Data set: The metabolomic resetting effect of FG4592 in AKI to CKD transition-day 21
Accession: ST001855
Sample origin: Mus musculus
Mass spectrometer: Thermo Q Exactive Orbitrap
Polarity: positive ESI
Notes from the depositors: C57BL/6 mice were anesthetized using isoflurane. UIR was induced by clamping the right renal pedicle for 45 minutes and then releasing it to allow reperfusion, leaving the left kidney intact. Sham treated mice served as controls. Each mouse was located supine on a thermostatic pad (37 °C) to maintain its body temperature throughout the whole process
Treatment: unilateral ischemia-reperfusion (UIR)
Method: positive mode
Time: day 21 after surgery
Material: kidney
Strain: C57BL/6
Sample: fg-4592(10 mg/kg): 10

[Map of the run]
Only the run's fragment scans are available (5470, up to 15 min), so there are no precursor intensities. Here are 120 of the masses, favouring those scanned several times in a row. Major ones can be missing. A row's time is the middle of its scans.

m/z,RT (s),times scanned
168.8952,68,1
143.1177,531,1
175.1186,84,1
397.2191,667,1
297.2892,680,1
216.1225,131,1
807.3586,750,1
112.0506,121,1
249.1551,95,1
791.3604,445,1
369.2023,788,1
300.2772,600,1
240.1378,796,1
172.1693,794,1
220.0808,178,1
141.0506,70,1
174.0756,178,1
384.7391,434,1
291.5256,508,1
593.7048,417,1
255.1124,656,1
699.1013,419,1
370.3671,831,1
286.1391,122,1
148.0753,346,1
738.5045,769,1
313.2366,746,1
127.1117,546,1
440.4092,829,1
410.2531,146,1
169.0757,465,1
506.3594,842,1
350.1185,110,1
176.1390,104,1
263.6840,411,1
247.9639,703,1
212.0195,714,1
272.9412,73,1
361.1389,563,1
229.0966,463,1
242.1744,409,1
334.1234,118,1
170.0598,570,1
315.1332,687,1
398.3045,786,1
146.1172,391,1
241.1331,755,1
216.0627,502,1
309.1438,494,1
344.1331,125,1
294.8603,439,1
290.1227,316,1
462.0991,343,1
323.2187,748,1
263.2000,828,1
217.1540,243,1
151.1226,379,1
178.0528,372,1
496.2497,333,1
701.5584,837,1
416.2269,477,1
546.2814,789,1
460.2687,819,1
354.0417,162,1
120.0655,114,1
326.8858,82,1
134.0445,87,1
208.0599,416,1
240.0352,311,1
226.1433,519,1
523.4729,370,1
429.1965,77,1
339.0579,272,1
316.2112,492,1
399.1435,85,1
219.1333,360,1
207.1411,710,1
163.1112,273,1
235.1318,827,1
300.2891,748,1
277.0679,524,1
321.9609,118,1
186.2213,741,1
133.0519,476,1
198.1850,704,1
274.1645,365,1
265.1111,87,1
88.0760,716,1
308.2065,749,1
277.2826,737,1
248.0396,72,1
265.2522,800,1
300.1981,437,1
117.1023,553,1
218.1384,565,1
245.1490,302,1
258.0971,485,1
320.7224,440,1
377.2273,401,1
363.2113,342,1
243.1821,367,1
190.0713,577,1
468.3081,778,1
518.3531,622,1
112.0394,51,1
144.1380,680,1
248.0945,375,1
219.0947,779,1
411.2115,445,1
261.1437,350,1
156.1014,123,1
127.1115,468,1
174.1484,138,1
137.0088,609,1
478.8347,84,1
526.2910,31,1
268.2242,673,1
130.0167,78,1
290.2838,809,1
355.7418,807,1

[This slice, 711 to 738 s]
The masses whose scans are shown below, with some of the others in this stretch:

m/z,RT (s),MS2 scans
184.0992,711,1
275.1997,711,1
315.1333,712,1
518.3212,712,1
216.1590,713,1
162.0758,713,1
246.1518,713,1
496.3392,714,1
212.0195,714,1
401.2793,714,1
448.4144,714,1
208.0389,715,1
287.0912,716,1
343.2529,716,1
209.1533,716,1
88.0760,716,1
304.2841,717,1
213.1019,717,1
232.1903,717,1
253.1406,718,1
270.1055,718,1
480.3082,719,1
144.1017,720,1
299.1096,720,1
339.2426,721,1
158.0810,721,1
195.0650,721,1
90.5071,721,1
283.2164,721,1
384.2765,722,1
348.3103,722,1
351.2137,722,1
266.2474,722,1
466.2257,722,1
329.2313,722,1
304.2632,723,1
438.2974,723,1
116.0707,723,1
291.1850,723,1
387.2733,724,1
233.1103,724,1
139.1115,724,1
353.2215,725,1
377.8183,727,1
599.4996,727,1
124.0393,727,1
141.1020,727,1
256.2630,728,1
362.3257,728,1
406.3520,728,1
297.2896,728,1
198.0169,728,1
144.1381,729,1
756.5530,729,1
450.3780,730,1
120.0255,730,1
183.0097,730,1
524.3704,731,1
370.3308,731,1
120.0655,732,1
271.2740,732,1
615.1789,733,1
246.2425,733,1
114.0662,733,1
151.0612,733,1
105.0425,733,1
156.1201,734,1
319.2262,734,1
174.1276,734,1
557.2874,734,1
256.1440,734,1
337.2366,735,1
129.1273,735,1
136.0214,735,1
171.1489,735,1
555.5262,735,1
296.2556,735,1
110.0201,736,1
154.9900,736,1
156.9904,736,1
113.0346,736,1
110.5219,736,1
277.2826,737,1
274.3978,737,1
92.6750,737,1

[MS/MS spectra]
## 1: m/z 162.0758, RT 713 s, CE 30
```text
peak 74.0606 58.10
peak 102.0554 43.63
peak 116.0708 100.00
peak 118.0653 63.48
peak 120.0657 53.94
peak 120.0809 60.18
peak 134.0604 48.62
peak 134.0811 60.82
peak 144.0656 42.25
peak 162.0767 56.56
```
Ion C6H12NO4+, likely [M+H]+ of C6H11NO4; structure open. Class: Carboxylic acids and derivatives.
Fragment ions:
- 74.0606 C3H8NO+ (C3H4O3 lost)
- 102.0554 C4H8NO2+ (C2H4O2 lost)
- 116.0708 C5H10NO2+ (CH2O2 lost)
- 120.0657 C4H10NO3+ (C2H2O lost)
- 134.0811 C5H12NO3+ (CO lost)
- 144.0656 C6H10NO3+ (H2O lost)
- 162.0767 precursor

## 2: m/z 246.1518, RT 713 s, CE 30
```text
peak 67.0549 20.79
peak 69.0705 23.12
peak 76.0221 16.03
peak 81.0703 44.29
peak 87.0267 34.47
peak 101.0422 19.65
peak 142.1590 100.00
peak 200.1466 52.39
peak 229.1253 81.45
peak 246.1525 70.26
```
Ion formula C12H24NO2S+; adduct and structure open.
Fragment ions:
- 67.0549 C5H7+ (C7H17NO2S lost)
- 69.0705 C5H9+ (C7H15NO2S lost)
- 76.0221 C2H6NS+ (C10H18O2 lost)
- 81.0703 C6H9+ (C6H15NO2S lost)
- 87.0267 C4H7S+ (C8H17NO2 lost)
- 101.0422 C5H9S+ (C7H15NO2 lost)
- 142.1590 C9H20N+ (C3H4O2S lost)
- 200.1466 C11H22NS+ (CH2O2 lost)
- 229.1253 C12H21O2S+ (NH3 lost)
- 246.1525 precursor

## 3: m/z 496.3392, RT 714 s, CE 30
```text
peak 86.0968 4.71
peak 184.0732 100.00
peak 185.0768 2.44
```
Ion formula C24H51NO7P+; adduct and structure open. Class: Glycerophospholipids.
Fragment ions:
- 86.0968 C5H12N+
- 184.0732 C5H15NO4P+

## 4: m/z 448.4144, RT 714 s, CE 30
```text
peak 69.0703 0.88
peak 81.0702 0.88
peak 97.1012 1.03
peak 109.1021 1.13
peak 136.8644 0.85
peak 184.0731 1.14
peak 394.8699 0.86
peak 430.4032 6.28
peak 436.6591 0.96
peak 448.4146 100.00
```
Ion formula C29H54NO2+; adduct and structure open.
Chance of each structure:
- benzyl-hexadecyl-bis(2-hydroxypropyl)azanium, CCCCCCCCCCCCCCCC[N+](Cc1ccccc1)(CC(C)O)CC(C)O as [M]+, p=16%
- CCNC1CC2C3CCC(C(C)CCCC(C)C)C3(C)CCC2C2(C)CCC(O)CC12O as [M+H]+, p=9%
- CC(CCCC(O)C[N+](C)(C)C)C1CCC2C3CCC4CC(O)CCC4(C)C3CCC12C as [M]+, p=9%
- CCCCC(C)CC(O)C=CC1C(O)CC2C=C(CCCCCN(C(C)C)C(C)C)CC21 as [M+H]+, p=4%
- CCC1(CCC(C)C2CCC3C4CCC5CC(O)CCC5(C)C4CCC23C)OC1(C)C as [M+NH4]+, p=3%
- none of these, p=59%
Fragment ions:
- 69.0703 C5H9+
- 81.0702 C6H9+
- 97.1012 C7H13+
- 109.1021 C8H13+
- 430.4032 C29H52NO+ (H2O lost)
- 448.4146 precursor

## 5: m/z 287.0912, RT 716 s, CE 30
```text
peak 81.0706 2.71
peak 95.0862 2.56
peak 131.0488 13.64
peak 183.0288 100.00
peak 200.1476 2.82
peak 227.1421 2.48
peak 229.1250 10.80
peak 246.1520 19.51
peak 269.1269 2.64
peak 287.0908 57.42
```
Ion C16H15O5+, likely [M+H]+ of C16H14O5; structure open.
Fragment ions:
- 131.0488 C9H7O+ (C7H8O4 lost)
- 183.0288 C8H7O5+ (C8H8 lost)
- 287.0908 precursor

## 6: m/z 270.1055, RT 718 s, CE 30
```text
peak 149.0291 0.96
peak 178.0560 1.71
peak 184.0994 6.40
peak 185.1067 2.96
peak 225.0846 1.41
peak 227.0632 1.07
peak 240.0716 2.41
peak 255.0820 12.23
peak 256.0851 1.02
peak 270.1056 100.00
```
Best ion formula, uncertain: C15H16N3S+.
Fragment ions:
- 178.0560 C9H10N2S+•
- 184.0994 C12H12N2+•
- 185.1067 C12H13N2+ (C3H3NS lost)
- 227.0632 C13H11N2S+ (C2H5N lost)
- 240.0716 C14H12N2S+•
- 255.0820 C14H13N3S+•
- 270.1056 precursor

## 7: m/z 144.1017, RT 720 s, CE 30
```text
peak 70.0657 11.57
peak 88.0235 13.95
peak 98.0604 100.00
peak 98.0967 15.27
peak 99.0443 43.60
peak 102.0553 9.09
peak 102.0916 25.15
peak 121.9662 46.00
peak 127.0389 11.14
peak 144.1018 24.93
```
Ion formula C7H14NO2+; adduct and structure open. May be an in-source fragment.
Fragment ions:
- 70.0657 C4H8N+ (C3H6O2 lost)
- 98.0604 C5H8NO+ (C2H6O lost)
- 98.0967 C6H12N+ (CH2O2 lost)
- 99.0443 C5H7O2+ (C2H7N lost)
- 102.0553 C4H8NO2+ (C3H6 lost)
- 102.0916 C5H12NO+ (C2H2O lost)
- 144.1018 precursor

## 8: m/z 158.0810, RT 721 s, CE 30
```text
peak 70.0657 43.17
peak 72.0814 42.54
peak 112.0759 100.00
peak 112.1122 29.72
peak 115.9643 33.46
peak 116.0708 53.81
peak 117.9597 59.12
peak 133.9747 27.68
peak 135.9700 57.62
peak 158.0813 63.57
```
Ion formula C7H12NO3+; adduct and structure open. Class: Carboxylic acids and derivatives.
Chance of each structure for C7H11NO3 [M+H]+:
- N-acetylproline, CC(=O)N1CCCC1C(=O)O, p=16%
- Paramethadione, CCC1(C)OC(=O)N(C)C1=O, p=5%
- none of these, p=79%
Fragment ions:
- 70.0657 C4H8N+ (C3H4O3 lost)
- 72.0814 C4H10N+ (C3H2O3 lost)
- 112.0759 C6H10NO+ (CH2O2 lost)
- 116.0708 C5H10NO2+ (C2H2O lost)
- 158.0813 precursor

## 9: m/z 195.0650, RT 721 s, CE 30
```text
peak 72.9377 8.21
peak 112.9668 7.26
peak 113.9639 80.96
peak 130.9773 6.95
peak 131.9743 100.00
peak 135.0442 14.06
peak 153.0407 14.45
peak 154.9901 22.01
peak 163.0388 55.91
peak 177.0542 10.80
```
Best ion formula, uncertain: C10H11O4+. Some main peaks are unassigned, so the spectrum may be mixed.

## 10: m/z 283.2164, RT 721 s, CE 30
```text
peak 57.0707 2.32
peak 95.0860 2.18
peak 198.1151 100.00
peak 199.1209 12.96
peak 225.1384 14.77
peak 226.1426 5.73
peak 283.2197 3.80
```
[M+H]+ of C19H26N2; best candidate, uncertain: Cc1ccc(N(c2ccc(N)cc2)C(C)CC(C)C)cc1. Class: Organonitrogen compounds.
Chance of each structure for C19H26N2 [M+H]+:
- Cc1ccc(N(c2ccc(N)cc2)C(C)CC(C)C)cc1, p=53%
- Cc1ccc(Nc2ccc(NC(C)CC(C)C)cc2)cc1, p=18%
- none of these, p=29%
Fragment ions:
- 198.1151 C13H14N2+•
- 225.1384 C15H17N2+ (C4H10 lost)
- 283.2197 precursor

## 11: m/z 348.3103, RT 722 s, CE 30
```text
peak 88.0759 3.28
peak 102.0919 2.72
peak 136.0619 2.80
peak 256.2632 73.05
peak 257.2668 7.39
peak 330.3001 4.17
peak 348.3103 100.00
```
Ion formula C19H42NO4+; adduct and structure open.
Chance of each structure for C19H41NO4 [M+H]+:
- CCCCCCCCCCCCN(CCO)CCOCC(O)CO (in silico), p=13%
- none of these, p=87%
Fragment ions:
- 88.0759 C4H10NO+
- 256.2632 C16H34NO+ (C3H8O3 lost)
- 330.3001 C19H40NO3+ (H2O lost)
- 348.3103 precursor

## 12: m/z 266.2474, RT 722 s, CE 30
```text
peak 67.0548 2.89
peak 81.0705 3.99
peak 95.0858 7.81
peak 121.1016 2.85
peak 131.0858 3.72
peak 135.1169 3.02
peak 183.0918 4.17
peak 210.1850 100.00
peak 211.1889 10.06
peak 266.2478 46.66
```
Ion formula C17H32NO+; adduct and structure open.
Fragment ions:
- 95.0858 C7H11+ (C10H21NO lost)
- 210.1850 C13H24NO+ (C4H8 lost)
- 266.2478 precursor

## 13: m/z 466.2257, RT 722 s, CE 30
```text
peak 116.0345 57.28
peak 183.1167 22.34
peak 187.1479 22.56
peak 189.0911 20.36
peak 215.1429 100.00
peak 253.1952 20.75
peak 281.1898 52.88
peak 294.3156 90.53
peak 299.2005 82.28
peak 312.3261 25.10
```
Best ion formula, uncertain: C19H33N5NaO7+. This spectrum alone may not be enough to confirm it.
Fragment ions:
- 116.0345 C4H6NO3+
- 183.1167 C14H15+
- 187.1479 C14H19+
- 189.0911 C12H13O2+
- 215.1429 C15H19O+
- 281.1898 C18H23N3+•
- 299.2005 C18H25N3O+•

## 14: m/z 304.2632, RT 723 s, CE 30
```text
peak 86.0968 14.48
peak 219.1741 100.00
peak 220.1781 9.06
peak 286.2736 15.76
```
Ion C20H34NO+, likely [M+H]+ of C20H33NO; structure open.
Fragment ions:
- 86.0968 C5H12N+
- 219.1741 C15H23O+ (C5H11N lost)

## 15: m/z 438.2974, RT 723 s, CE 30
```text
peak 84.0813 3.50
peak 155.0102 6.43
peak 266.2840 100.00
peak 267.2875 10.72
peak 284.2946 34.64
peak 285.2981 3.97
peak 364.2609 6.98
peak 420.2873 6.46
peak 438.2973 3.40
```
LPE O-16:1, C21H44NO6P, [M+H]+ (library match).
Fragment ions:
- 84.0813 C5H10N+
- 155.0102 C3H8O5P+
- 266.2840 C18H36N+ (C3H9O6P lost)
- 284.2946 C18H38NO+ (C3H7O5P lost)
- 364.2609 C18H39NO4P+ (C3H6O2 lost)
- 420.2873 C21H43NO5P+ (H2O lost)
- 438.2973 precursor

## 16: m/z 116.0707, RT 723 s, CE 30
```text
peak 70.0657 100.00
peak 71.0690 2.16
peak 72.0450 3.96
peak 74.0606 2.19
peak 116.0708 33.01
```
Ion formula C5H10NO2+; adduct and structure open. Class: Carboxylic acids and derivatives.
Chance of each structure for C5H9NO2 [M+H]+:
- Proline, O=C(O)C1CCCN1, p=18%
- none of these, p=82%
Fragment ions:
- 70.0657 C4H8N+ (CH2O2 lost)
- 116.0708 precursor

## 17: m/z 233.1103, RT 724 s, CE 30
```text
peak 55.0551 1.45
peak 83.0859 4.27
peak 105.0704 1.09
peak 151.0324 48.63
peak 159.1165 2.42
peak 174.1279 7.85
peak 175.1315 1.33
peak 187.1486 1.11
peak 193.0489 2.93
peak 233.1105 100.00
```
Ion C13H17N2S+, likely [M+H]+ of C13H16N2S; structure open.
Chance of each structure for C13H16N2S [M+H]+:
- N-Cyclohexyl-1,3-benzothiazol-2-amine, c1ccc2sc(NC3CCCCC3)nc2c1, p=30%
- none of these, p=70%
Fragment ions:
- 83.0859 C6H11+ (C7H6N2S lost)
- 151.0324 C7H7N2S+ (C6H10 lost)
- 159.1165 C12H15+ (CH2N2S lost)
- 174.1279 C12H16N+ (CHNS lost)
- 233.1105 precursor

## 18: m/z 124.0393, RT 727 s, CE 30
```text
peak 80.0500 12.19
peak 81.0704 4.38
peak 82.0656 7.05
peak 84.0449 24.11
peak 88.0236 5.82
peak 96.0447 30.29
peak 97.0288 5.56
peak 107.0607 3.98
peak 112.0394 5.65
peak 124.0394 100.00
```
Ion formula C6H6NO2+; adduct and structure open.
Fragment ions:
- 80.0500 C5H6N+ (CO2 lost)
- 96.0447 C5H6NO+ (CO lost)
- 97.0288 C5H5O2+ (HCN lost)
- 124.0394 precursor

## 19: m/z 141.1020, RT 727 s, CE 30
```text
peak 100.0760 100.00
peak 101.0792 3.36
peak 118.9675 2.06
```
Ion formula C7H13N2O+; adduct and structure open.
Fragment ions:
- 100.0760 C5H10NO+ (C2H3N lost)

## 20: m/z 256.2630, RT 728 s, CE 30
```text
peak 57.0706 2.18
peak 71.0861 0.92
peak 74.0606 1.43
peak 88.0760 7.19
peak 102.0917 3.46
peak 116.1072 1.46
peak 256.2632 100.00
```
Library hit: Palmitamide; C16H33NO; [M+H]+; CCCCCCCCCCCCCCCC(N)=O. The spectrum does not place double bonds or branches.
Fragment ions:
- 57.0706 C4H9+ (C12H25NO lost)
- 71.0861 C5H11+ (C11H23NO lost)
- 74.0606 C3H8NO+ (C13H26 lost)
- 88.0760 C4H10NO+ (C12H24 lost)
- 102.0917 C5H12NO+ (C11H22 lost)
- 116.1072 C6H14NO+ (C10H20 lost)
- 256.2632 precursor

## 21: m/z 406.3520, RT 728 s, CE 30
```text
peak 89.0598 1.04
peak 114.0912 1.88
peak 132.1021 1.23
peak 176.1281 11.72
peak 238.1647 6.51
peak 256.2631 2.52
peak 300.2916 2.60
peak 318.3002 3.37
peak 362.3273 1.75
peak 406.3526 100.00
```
Ion formula C22H48NO5+; adduct and structure open. Class: Organonitrogen compounds.
Fragment ions:
- 114.0912 C6H12NO+
- 132.1021 C6H14NO2+
- 176.1281 C8H18NO3+
- 238.1647 C10H24NO5+ (C12H24 lost)
- 256.2631 C16H34NO+ (C6H14O4 lost)
- 318.3002 C18H40NO3+ (C4H8O2 lost)
- 362.3273 C20H44NO4+ (C2H4O lost)
- 406.3526 precursor

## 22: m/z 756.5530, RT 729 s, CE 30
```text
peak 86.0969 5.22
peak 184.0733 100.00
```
Level 3: PC 34:3 | C42H78NO8P | [M+H]+.
Fragment ions:
- 86.0969 C5H12N+
- 184.0733 C5H15NO4P+

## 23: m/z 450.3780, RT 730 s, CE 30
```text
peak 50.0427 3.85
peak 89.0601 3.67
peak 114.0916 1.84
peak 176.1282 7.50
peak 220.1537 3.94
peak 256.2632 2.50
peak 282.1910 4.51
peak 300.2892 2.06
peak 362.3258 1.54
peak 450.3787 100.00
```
Ion formula C24H52NO6+; adduct and structure open.
Fragment ions:
- 114.0916 C6H12NO+
- 176.1282 C8H18NO3+
- 220.1537 C10H22NO4+
- 256.2632 C16H34NO+ (C8H18O5 lost)
- 282.1910 C12H28NO6+ (C12H24 lost)
- 300.2892 C18H38NO2+ (C6H14O4 lost)
- 362.3258 C20H44NO4+ (C4H8O2 lost)
- 450.3787 precursor

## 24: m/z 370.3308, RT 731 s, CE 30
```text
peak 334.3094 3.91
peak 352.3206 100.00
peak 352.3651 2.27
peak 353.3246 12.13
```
Ion formula C22H44NO3+; adduct and structure open.
Fragment ions:
- 352.3206 C22H42NO2+ (H2O lost)

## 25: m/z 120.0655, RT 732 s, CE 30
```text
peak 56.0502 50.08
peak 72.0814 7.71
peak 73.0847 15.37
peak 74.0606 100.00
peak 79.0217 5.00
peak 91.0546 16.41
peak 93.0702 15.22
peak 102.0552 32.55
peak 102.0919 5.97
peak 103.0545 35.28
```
[M+H]+ of C4H9NO3, probably threonine, CC(O)C(N)C(=O)O. The spectrum may be mixed.
Chance of each structure for C4H9NO3 [M+H]+:
- threonine, CC(O)C(N)C(=O)O, p=73%
- N-(1,2-dihydroxypropyl)formamide, CC(O)C(O)NC=O, p=4%
- none of these, p=23%
Fragment ions:
- 56.0502 C3H6N+ (CH2O2 + H2O lost)
- 74.0606 C3H8NO+ (CH2O2 lost)
- 102.0552 C4H8NO2+ (H2O lost)

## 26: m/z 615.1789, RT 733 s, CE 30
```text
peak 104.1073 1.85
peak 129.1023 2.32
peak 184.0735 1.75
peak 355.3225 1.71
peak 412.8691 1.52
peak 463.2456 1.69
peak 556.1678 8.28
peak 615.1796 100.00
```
Small ions: 129.1023 C6H13N2O+, 104.1073 C5H14NO+. Possible markers: 104.1073 (choline). Ranked ion formulas (unconfirmed): C28H36N2NaO8S2+ 0.09. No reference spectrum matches.

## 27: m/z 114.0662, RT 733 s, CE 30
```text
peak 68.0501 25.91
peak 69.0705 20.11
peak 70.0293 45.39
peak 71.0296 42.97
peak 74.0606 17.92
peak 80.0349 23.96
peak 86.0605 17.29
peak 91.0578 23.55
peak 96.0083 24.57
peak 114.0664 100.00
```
Best ion formula, uncertain: C4H8N3O+. This spectrum alone may not be enough to confirm it. The spectrum may be mixed.

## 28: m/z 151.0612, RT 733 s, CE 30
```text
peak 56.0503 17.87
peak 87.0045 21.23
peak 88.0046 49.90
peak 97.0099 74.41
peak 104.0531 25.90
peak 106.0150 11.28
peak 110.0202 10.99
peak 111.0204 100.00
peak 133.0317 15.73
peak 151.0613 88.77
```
Best ion formula, uncertain: C6H7N4O+. This spectrum alone may not be enough to confirm it. Some main peaks are unassigned, so the spectrum may be mixed.

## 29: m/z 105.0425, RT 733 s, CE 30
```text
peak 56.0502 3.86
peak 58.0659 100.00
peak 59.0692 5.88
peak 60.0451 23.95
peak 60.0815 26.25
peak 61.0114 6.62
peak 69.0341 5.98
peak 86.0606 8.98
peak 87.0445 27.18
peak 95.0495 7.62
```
Small ions: 60.0451 C2H6NO+. No confident formula. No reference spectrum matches.

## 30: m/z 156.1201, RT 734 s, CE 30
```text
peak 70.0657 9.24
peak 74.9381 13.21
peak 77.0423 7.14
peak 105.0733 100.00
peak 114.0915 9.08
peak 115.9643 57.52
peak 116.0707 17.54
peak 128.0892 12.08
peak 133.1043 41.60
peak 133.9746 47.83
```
No confident formula. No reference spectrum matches. The spectrum may be mixed.

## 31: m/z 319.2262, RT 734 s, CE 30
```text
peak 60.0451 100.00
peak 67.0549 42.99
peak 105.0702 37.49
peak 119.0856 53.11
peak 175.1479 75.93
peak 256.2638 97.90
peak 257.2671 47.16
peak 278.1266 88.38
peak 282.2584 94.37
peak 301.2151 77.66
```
Ion formula C20H31O3+; adduct and structure open.
Fragment ions:
- 67.0549 C5H7+
- 105.0702 C8H9+
- 119.0856 C9H11+
- 175.1479 C13H19+ (C7H12O3 lost)

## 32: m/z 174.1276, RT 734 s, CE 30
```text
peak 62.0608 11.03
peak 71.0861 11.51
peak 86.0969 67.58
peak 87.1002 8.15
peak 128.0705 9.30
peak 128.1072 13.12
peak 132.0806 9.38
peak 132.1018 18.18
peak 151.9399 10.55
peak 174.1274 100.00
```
Best ion formula, uncertain: C12H16N+. The spectrum may be mixed.
Chance of each structure for C12H15N [M+H]+:
- 3-(2-methylpropyl)-1H-indole, CC(C)Cc1c[nH]c2ccccc12, p=13%
- 3-butyl-1H-indole, CCCCc1c[nH]c2ccccc12, p=6%
- none of these, p=81%
Fragment ions:
- 71.0861 C5H11+ (C7H5N lost)
- 86.0969 C5H12N+ (C7H4 lost)
- 132.0806 C9H10N+ (C3H6 lost)
- 174.1274 precursor

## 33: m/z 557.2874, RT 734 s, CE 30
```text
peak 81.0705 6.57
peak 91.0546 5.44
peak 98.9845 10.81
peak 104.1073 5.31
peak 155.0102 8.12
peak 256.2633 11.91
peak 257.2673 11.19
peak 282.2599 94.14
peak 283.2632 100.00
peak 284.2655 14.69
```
Ion formula C28H46O9P+; adduct and structure open. This scan alone may not settle the call.

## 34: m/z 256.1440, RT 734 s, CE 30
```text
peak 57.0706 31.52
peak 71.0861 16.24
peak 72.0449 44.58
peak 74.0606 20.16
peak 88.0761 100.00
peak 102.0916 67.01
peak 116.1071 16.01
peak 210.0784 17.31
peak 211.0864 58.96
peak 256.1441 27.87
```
Ion C15H18N3O+, likely [M+H]+ of C15H17N3O; structure open. The spectrum may be mixed.
Chance of each structure for C15H17N3O [M+H]+:
- CN(C)C(=O)Nc1ccc(Nc2ccccc2)cc1 (in silico), p=16%
- none of these, p=84%
Fragment ions:
- 57.0706 C4H9+ (C11H9N3O lost)
- 71.0861 C5H11+ (C10H7N3O lost)
- 72.0449 C3H6NO+ (C12H12N2 lost)
- 74.0606 C3H8NO+ (C12H10N2 lost)
- 88.0761 C4H10NO+ (C11H8N2 lost)
- 102.0916 C5H12NO+ (C10H6N2 lost)
- 210.0784 C13H10N2O+•
- 211.0864 C13H11N2O+ (C2H7N lost)
- 256.1441 precursor

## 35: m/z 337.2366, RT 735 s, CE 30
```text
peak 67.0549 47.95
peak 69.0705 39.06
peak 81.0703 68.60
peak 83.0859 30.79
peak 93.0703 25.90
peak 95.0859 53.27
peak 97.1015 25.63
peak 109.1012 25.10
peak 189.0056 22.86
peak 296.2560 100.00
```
Ion C20H33O4+, likely [M+H]+ of C20H32O4; structure open.
Fragment ions:
- 67.0549 C5H7+
- 69.0705 C5H9+
- 81.0703 C6H9+
- 83.0859 C6H11+
- 93.0703 C7H9+
- 95.0859 C7H11+
- 97.1015 C7H13+
- 109.1012 C8H13+

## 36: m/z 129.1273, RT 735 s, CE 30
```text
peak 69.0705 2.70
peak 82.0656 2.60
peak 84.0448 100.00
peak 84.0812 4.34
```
Best ion formula, uncertain: C8H17O+. Another ion of the same compound would help confirm this. Some main peaks are unassigned, so the spectrum may be mixed. The spectrum may be mixed.

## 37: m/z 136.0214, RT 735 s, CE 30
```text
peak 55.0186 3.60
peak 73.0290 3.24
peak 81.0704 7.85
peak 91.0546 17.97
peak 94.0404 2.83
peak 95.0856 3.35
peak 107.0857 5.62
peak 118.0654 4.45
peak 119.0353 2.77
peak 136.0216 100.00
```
Best ion formula, uncertain: C7H6NS+. This spectrum alone may not be enough to confirm it. The spectrum may be mixed.

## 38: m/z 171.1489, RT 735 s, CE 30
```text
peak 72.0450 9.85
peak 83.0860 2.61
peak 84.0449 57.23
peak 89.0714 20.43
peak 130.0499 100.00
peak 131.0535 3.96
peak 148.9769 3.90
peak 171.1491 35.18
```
Best ion formula, uncertain: C9H19N2O+.

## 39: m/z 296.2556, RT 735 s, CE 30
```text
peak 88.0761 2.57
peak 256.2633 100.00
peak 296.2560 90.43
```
Likely Lauryldiethanolamine, CCCCCCCCCCCCN(CCO)CCO or a close isomer (C16H35NO2, [M+Na]+).
Fragment ions:
- 256.2633 C16H34NO+ (HNaO lost)
- 296.2560 precursor

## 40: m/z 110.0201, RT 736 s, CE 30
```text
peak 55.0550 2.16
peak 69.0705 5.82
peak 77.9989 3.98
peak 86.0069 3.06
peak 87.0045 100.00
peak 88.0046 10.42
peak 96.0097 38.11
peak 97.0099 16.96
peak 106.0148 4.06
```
Likely inorganic or metal-containing ion. This scan alone may not settle the call.

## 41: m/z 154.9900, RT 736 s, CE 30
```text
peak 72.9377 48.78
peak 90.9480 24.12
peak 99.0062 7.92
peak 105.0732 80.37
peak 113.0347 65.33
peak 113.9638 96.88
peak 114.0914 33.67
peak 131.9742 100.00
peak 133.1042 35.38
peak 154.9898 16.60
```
No confident formula. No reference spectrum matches.

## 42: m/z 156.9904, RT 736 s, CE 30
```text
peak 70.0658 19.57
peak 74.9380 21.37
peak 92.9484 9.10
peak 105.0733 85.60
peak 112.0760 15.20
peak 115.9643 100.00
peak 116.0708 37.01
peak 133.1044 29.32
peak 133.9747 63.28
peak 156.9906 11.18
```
No confident formula. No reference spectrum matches.

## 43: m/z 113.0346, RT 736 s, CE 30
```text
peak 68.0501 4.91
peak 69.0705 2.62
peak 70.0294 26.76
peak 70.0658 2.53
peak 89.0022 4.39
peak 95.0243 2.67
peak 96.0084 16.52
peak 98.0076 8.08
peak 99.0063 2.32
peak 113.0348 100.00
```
[M+H]+ of C4H4N2O2; best candidate, uncertain: Uracil, O=c1cc[nH]c(=O)[nH]1.
Chance of each structure for C4H4N2O2 [M+H]+:
- Uracil, O=c1cc[nH]c(=O)[nH]1, p=56%
- none of these, p=44%
Fragment ions:
- 70.0294 C3H4NO+ (HNCO lost)
- 95.0243 C4H3N2O+ (H2O lost)
- 96.0084 C4H2NO2+ (NH3 lost)
- 113.0348 precursor

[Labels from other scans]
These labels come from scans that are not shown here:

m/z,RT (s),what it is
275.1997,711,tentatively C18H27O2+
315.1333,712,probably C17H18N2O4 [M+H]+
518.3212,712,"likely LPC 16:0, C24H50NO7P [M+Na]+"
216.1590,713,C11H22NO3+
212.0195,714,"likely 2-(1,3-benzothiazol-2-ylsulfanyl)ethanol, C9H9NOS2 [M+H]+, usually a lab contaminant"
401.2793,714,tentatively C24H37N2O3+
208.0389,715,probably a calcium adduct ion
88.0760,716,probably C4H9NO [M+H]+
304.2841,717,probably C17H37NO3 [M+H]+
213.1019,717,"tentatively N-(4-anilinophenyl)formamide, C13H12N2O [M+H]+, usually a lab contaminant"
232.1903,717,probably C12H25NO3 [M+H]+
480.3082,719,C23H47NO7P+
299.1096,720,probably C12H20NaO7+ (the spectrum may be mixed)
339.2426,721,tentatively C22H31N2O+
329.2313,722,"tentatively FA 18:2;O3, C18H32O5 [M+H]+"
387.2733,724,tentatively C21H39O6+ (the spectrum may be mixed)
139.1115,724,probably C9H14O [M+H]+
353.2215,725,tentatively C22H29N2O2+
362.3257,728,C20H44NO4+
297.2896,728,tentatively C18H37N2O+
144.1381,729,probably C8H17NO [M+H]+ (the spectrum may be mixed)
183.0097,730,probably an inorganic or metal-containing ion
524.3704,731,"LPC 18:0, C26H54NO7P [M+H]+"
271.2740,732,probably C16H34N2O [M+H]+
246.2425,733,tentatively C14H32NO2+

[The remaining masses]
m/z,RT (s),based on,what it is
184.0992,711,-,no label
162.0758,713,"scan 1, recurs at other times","probably C6H11NO4 [M+H]+ (perhaps background, or a peak's tail)"
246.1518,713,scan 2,C12H24NO2S+
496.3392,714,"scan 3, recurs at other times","C24H51NO7P+ (perhaps background, or a peak's tail)"
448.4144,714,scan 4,C29H54NO2+
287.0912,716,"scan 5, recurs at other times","probably C16H14O5 [M+H]+ (perhaps background, or a peak's tail)"
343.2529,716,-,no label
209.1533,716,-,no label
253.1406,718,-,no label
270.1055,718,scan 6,tentatively C15H16N3S+
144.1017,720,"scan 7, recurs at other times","C7H14NO2+ (perhaps background, or a peak's tail)"
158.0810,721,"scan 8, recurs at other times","C7H12NO3+ (perhaps background, or a peak's tail)"
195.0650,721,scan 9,tentatively C10H11O4+ (the spectrum may be mixed)
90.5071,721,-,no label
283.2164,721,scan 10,"tentatively Cc1ccc(N(c2ccc(N)cc2)C(C)CC(C)C)cc1, C19H26N2 [M+H]+"
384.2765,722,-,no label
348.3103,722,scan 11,C19H42NO4+
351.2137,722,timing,probably [M+Na]+ of the molecule that gives 329.2313 (tentatively FA 18:2;O3)
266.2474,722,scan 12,C17H32NO+
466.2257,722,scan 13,tentatively C19H33N5NaO7+
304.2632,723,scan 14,probably C20H33NO [M+H]+
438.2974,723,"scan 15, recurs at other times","putatively LPE O-16:1, C21H44NO6P [M+H]+ (perhaps background, or a peak's tail)"
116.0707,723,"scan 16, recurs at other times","C5H10NO2+ (perhaps background, or a peak's tail)"
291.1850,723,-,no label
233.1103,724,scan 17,probably C13H16N2S [M+H]+
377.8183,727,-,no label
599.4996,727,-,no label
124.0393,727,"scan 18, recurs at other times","C6H6NO2+ (perhaps background, or a peak's tail)"
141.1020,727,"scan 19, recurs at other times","C7H13N2O+ (perhaps background, or a peak's tail)"
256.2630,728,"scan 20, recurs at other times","putatively Palmitamide or an isomer, C16H33NO [M+H]+, usually a lab contaminant (perhaps background, or a peak's tail)"
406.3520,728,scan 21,C22H48NO5+
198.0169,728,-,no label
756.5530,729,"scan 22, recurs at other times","PC 34:3, C42H78NO8P [M+H]+ (perhaps background, or a peak's tail)"
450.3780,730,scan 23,C24H52NO6+
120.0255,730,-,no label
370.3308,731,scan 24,C22H44NO3+
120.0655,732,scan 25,"likely threonine, C4H9NO3 [M+H]+ (the spectrum may be mixed)"
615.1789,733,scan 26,no label
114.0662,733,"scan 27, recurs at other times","tentatively C4H8N3O+ (the spectrum may be mixed) (perhaps background, or a peak's tail)"
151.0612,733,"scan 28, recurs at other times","tentatively C6H7N4O+ (the spectrum may be mixed) (perhaps background, or a peak's tail)"
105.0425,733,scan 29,no label
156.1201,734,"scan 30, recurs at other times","no label (perhaps background, or a peak's tail)"
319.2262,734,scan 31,C20H31O3+
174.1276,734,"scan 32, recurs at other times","tentatively C12H16N+ (the spectrum may be mixed) (perhaps background, or a peak's tail)"
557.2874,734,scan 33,probably C28H46O9P+
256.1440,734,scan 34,probably C15H17N3O [M+H]+ (the spectrum may be mixed)
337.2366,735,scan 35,probably C20H32O4 [M+H]+
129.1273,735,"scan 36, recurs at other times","tentatively C8H17O+ (the spectrum may be mixed) (perhaps background, or a peak's tail)"
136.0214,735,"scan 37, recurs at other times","tentatively C7H6NS+ (the spectrum may be mixed) (perhaps background, or a peak's tail)"
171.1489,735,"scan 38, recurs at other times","tentatively C9H19N2O+ (perhaps background, or a peak's tail)"
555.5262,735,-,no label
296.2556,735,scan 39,"likely Lauryldiethanolamine or an isomer, C16H35NO2 [M+Na]+, usually a lab contaminant"
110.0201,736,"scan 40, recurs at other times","probably an inorganic or metal-containing ion (perhaps background, or a peak's tail)"
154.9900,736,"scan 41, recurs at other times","no label (perhaps background, or a peak's tail)"
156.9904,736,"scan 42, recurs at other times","no label (perhaps background, or a peak's tail)"
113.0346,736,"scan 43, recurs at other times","tentatively Uracil, C4H4N2O2 [M+H]+ (perhaps background, or a peak's tail)"
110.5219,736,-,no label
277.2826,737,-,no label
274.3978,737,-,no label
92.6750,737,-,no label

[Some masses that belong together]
- At 722 s, 2 masses probably come from one molecule, tentatively FA 18:2;O3 (C18H32O5): 329.2313 [M+H]+ and 351.2137 [M+Na]+.